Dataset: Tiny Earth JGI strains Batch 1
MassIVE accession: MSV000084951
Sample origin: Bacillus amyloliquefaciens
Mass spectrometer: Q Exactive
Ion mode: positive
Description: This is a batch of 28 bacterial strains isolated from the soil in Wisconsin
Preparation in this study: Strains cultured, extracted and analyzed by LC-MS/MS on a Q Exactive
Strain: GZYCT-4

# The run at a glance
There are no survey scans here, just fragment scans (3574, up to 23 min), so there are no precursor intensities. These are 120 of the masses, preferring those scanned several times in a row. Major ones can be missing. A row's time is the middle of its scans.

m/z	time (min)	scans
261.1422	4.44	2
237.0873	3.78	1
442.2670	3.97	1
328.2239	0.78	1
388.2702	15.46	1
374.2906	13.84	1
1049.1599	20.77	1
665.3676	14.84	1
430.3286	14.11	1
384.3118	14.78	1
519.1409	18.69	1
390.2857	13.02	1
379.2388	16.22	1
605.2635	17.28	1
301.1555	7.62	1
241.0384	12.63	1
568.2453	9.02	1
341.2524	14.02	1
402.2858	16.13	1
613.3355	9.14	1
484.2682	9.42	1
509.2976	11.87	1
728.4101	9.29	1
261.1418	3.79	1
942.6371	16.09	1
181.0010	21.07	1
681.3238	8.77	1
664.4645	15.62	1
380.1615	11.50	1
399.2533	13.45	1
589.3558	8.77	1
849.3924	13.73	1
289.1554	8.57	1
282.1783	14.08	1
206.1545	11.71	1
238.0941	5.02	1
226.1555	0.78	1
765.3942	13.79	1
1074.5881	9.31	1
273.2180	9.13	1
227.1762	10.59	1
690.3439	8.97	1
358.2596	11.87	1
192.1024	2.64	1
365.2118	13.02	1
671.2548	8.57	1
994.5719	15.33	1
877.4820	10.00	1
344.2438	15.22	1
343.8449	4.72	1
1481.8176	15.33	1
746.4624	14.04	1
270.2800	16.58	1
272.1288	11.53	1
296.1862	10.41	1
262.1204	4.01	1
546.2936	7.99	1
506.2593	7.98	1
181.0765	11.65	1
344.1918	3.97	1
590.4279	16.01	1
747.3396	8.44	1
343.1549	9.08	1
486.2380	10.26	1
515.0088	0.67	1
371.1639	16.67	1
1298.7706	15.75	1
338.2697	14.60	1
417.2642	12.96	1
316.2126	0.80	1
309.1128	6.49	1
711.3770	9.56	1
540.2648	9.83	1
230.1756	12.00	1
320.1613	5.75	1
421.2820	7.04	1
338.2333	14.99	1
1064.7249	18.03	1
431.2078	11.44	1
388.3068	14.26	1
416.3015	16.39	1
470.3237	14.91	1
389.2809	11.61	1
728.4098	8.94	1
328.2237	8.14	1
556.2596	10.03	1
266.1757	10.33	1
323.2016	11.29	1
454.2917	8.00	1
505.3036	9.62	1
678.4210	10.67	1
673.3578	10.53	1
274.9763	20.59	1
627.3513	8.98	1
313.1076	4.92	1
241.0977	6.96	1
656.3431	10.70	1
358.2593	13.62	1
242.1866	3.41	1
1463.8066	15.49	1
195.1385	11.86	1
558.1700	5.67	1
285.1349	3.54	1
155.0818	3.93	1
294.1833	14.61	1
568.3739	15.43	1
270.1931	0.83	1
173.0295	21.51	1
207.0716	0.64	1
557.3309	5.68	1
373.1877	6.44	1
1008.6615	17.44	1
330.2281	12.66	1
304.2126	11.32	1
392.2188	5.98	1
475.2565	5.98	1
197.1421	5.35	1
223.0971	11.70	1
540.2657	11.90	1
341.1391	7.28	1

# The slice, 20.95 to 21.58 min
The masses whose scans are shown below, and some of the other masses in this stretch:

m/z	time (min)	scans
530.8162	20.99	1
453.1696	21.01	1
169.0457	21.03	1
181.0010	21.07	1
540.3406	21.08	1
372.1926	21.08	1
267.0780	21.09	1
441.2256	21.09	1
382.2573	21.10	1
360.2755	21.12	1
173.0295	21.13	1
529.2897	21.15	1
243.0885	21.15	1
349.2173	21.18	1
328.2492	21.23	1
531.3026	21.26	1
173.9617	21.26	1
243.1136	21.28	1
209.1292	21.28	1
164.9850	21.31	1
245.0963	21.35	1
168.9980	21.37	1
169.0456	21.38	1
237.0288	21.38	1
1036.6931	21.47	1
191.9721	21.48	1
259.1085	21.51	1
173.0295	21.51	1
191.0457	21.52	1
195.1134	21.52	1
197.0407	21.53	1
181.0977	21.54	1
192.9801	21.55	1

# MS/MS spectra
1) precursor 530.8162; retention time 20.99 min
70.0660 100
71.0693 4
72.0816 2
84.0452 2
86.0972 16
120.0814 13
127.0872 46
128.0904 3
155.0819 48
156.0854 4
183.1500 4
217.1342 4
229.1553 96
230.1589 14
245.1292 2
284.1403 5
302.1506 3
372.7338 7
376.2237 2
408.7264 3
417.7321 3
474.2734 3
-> By mass alone: 155.0819 C7H11N2O2+, 127.0872 C6H11N2O+, 120.0814 C8H10N+, 86.0972 C5H12N+.

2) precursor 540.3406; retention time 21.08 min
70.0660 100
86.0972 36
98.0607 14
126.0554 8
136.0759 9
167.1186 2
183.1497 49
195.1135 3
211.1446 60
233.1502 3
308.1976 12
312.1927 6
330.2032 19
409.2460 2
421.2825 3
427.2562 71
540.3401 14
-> Assigned ions: 427.2562 C20H35N4O6+, 70.0660 C4H8N+. [M+H]+ of C26H45N5O7; a weak lead is CCC(C)C(N)C(=O)N1CCCC1C(=O)N1CCCC1C(=O)NC(CC(C)C)C(=O)NC(C(=O)O)C(C)O or something close to it.
Ranked candidates for C26H45N5O7 [M+H]+: CCC(C)C(N)C(=O)N1CCCC1C(=O)N1CCCC1C(=O)NC(CC(C)C)C(=O)NC(C(=O)O)C(C)O: 0.28; CCC(C)C(N)C(=O)N1CCCC1C(=O)N1CCCC1C(=O)NC(C(=O)NC(C(=O)O)C(C)O)C(C)CC (in silico): 0.03; CC(C)CC(N)C(=O)N1CCCC1C(=O)N1CCCC1C(=O)NC(CC(C)C)C(=O)NC(C(=O)O)C(C)O (in silico): 0.03; something else: 0.66

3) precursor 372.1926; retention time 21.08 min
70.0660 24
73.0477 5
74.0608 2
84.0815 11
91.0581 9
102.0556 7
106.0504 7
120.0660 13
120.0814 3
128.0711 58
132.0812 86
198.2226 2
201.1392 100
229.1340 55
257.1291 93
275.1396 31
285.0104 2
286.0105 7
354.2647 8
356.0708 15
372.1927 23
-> Fragment formulas: 257.1291 C15H17N2O2+, 201.1392 C13H17N2+. Likely formula C20H25N3O4 ([M+H]+, ion C20H26N3O4+). Likely class: Carboxylic acids and derivatives.
Ranked candidates for C20H25N3O4 [M+H]+: O=C(O)C1CCCN1C(=O)C(Cc1ccccc1)N1CN2CCCC2C1=O (in silico): 0.10; something else: 0.90

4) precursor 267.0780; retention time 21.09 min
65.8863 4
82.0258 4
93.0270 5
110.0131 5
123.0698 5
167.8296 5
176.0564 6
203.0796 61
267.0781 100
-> Assigned ions: 203.0796 C9H12N2NaO2+, 82.0258 C2H5NNaO+. Best ion formula, uncertain: C10H16N2NaO3S+.

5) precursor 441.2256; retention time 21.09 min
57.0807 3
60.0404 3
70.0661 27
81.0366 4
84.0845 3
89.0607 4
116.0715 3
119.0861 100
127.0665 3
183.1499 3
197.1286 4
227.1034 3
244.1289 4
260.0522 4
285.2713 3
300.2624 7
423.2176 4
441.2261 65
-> By mass alone: 119.0861 C9H11+. Candidate ion formulas, none certain: C21H33N2O8+ 0.09.

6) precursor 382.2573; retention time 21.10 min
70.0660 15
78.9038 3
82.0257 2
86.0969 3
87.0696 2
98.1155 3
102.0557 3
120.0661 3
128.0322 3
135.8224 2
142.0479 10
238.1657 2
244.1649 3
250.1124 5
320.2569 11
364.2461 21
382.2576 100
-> Losses from the precursor: H2O to 364.2461. Best ion formula, uncertain: C19H37NNaO5+.

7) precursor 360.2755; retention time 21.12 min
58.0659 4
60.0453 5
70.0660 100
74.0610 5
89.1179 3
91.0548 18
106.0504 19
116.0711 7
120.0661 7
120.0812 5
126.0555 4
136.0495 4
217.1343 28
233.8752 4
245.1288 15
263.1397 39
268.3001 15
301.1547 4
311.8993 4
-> Best ion formula, uncertain: C19H38NO5+. Another ion of the same compound would help confirm this.

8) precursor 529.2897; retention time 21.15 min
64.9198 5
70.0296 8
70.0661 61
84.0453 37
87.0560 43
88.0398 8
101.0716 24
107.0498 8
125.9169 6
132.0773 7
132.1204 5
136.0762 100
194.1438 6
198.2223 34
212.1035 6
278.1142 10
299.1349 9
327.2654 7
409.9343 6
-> By mass alone: 136.0762 C8H10NO+, 107.0498 C7H7O+, 101.0716 C4H9N2O+, 88.0398 C3H6NO2+, 87.0560 C3H7N2O+.

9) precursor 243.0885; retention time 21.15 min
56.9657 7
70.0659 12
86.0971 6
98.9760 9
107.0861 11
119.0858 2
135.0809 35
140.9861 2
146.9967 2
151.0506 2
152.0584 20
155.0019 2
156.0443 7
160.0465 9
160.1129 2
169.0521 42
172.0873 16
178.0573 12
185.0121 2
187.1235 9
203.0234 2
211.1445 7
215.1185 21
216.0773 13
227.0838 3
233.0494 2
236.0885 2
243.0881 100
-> Losses from the precursor: HCN to 216.0773. By mass alone: 172.0873 C10H10N3+, 169.0521 C9H5N4+, 135.0809 C9H11O+, 107.0861 C8H11+, 86.0971 C5H12N+.

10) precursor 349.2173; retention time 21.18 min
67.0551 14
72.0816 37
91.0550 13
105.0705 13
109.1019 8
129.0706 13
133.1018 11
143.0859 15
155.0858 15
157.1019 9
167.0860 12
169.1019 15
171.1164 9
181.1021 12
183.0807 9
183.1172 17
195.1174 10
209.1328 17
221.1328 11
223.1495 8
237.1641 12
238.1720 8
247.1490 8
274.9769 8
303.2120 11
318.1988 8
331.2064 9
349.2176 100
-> Losses from the precursor: H2O to 331.2064, CH2O2 to 303.2120. Best ion formula, uncertain: C24H29O2+.

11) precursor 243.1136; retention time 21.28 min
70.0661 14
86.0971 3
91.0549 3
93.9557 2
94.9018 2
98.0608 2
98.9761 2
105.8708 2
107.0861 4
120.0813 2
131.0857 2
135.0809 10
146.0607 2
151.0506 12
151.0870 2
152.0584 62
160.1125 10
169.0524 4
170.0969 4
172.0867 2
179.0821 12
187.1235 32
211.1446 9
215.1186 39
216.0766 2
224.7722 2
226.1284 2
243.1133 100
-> Assigned ions: 215.1186 C13H15N2O+, 187.1235 C12H15N2+. The ion is C14H15N2O2+.
Ranked candidates for C14H14N2O2 [M+H]+: cyclo(6,7-en-Pro-Phe), O=C1NC(Cc2ccccc2)C(=O)N2CCC=C12: 0.32; something else: 0.68

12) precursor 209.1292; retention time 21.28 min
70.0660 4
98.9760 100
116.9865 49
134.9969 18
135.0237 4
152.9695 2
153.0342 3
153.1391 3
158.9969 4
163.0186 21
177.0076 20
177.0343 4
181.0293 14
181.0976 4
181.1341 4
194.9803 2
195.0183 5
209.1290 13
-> Best ion formula, uncertain: C11H17N2O2+. This spectrum alone may not be enough to confirm it. Some main peaks are unassigned, so the spectrum may be mixed.

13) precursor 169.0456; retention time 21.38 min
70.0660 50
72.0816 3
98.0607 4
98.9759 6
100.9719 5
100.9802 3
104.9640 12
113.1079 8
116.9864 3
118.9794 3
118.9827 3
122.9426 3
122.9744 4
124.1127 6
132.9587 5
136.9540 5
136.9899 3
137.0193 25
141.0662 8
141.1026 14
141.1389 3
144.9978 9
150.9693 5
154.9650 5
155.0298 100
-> Losses from the precursor: CH4O to 137.0193.

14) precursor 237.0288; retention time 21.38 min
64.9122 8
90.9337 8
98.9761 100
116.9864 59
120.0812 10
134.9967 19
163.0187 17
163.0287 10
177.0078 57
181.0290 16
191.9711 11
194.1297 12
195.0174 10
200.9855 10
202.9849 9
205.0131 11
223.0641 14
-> Likely calcium adduct ion: CaC7H12NO4Na+.

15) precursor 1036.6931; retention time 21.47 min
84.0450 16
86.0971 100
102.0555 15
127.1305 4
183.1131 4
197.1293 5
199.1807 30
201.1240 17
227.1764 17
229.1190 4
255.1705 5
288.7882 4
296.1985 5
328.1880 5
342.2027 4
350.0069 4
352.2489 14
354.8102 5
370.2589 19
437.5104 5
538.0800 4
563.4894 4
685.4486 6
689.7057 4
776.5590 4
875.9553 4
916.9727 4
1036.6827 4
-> Likely formula C53H93N7O13 ([M+H]+, ion C53H94N7O13+).

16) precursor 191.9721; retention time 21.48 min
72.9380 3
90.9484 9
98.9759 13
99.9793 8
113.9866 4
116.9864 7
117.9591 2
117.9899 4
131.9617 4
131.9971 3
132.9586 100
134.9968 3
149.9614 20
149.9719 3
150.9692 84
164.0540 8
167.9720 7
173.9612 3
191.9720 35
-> Likely inorganic or metal-containing ion.

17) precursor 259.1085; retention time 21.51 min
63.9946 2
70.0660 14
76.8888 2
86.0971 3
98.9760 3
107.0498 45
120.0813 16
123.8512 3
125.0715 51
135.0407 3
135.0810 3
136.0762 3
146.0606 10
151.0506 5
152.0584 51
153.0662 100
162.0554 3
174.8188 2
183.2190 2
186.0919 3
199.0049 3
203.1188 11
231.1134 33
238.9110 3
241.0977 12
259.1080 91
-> Likely formula C14H14N2O3 ([M+H]+, ion C14H15N2O3+).
Ranked candidates for C14H14N2O3 [M+H]+: O=C1NC(Cc2ccc(O)cc2)C(=O)N2CCC=C12: 0.56; something else: 0.44

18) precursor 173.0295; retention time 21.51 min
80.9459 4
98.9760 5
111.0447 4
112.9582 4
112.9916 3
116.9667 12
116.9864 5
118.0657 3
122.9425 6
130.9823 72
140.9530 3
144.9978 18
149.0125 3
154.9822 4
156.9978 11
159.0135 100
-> Likely magnesium adduct ion: MgC4H6N4ONa+.

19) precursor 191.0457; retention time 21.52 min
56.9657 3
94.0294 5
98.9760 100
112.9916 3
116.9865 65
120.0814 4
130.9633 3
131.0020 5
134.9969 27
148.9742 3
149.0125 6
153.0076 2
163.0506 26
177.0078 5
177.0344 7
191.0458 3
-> Likely calcium adduct ion: CaC3H11N4O3+.

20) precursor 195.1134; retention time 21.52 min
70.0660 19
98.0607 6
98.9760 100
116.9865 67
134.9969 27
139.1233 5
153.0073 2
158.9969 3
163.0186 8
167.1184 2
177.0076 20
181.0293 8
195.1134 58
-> Peaks explained: 139.1233 C8H15N2+, 98.0607 C5H8NO+, 70.0660 C4H8N+. Best ion formula, uncertain: C10H15N2O2+. Some main peaks are unassigned, so the spectrum may be mixed.

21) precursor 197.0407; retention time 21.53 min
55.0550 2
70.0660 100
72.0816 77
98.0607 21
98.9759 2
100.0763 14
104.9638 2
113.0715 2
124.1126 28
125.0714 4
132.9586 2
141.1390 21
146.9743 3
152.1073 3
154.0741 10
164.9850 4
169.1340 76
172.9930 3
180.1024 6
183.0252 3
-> Likely inorganic or metal-containing ion. This scan alone may not settle the call.

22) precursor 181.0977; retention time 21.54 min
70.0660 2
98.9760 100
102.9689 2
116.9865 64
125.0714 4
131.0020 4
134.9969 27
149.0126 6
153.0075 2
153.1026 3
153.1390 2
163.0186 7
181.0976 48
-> Best ion formula, uncertain: C9H13N2O2+. This spectrum alone may not be enough to confirm it. Some main peaks are unassigned, so the spectrum may be mixed.

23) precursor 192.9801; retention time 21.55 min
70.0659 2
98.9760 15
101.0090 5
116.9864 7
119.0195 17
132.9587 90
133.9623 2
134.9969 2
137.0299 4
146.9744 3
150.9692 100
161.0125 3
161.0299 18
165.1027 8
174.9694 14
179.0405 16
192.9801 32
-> Likely iron adduct ion: FeC4H9O5+.

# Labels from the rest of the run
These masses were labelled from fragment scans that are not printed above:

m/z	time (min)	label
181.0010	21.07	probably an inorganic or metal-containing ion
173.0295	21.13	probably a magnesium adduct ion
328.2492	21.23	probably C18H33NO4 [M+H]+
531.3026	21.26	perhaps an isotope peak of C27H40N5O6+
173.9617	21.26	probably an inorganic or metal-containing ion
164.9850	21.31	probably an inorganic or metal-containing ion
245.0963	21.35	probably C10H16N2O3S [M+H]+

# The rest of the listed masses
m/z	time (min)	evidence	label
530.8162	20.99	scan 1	unknown
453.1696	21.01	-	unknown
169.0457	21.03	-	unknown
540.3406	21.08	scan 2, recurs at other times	tentatively CCC(C)C(N)C(=O)N1CCCC1C(=O)N1CCCC1C(=O)NC(CC(C)C)C(=O)NC(C(=O)O)C(C)O or an isomer, C26H45N5O7 [M+H]+ (perhaps background, or a peak's tail)
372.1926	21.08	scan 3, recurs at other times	probably C20H25N3O4 [M+H]+ (perhaps background, or a peak's tail)
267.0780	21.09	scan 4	tentatively C10H16N2NaO3S+
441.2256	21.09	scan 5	unknown
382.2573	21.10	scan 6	tentatively C19H37NNaO5+
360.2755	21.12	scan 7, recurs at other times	tentatively C19H38NO5+ (perhaps background, or a peak's tail)
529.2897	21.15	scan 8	unknown
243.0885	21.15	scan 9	unknown
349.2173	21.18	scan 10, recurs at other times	tentatively C24H29O2+ (perhaps background, or a peak's tail)
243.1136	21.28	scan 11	C14H15N2O2+
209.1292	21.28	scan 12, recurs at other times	tentatively C11H17N2O2+ (the spectrum may be mixed) (perhaps background, or a peak's tail)
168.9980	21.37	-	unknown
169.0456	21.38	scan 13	unknown
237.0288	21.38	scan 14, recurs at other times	probably a calcium adduct ion (perhaps background, or a peak's tail)
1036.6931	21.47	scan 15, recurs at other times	probably C53H93N7O13 [M+H]+ (perhaps background, or a peak's tail)
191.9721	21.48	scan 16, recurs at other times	probably an inorganic or metal-containing ion (perhaps background, or a peak's tail)
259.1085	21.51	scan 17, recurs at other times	probably C14H14N2O3 [M+H]+ (perhaps background, or a peak's tail)
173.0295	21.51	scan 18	probably a magnesium adduct ion
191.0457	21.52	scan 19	probably a calcium adduct ion
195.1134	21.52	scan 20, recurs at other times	tentatively C10H15N2O2+ (the spectrum may be mixed) (perhaps background, or a peak's tail)
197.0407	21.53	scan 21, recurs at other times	probably an inorganic or metal-containing ion (perhaps background, or a peak's tail)
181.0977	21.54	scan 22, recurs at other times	tentatively C9H13N2O2+ (the spectrum may be mixed) (perhaps background, or a peak's tail)
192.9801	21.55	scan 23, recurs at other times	probably an iron adduct ion (perhaps background, or a peak's tail)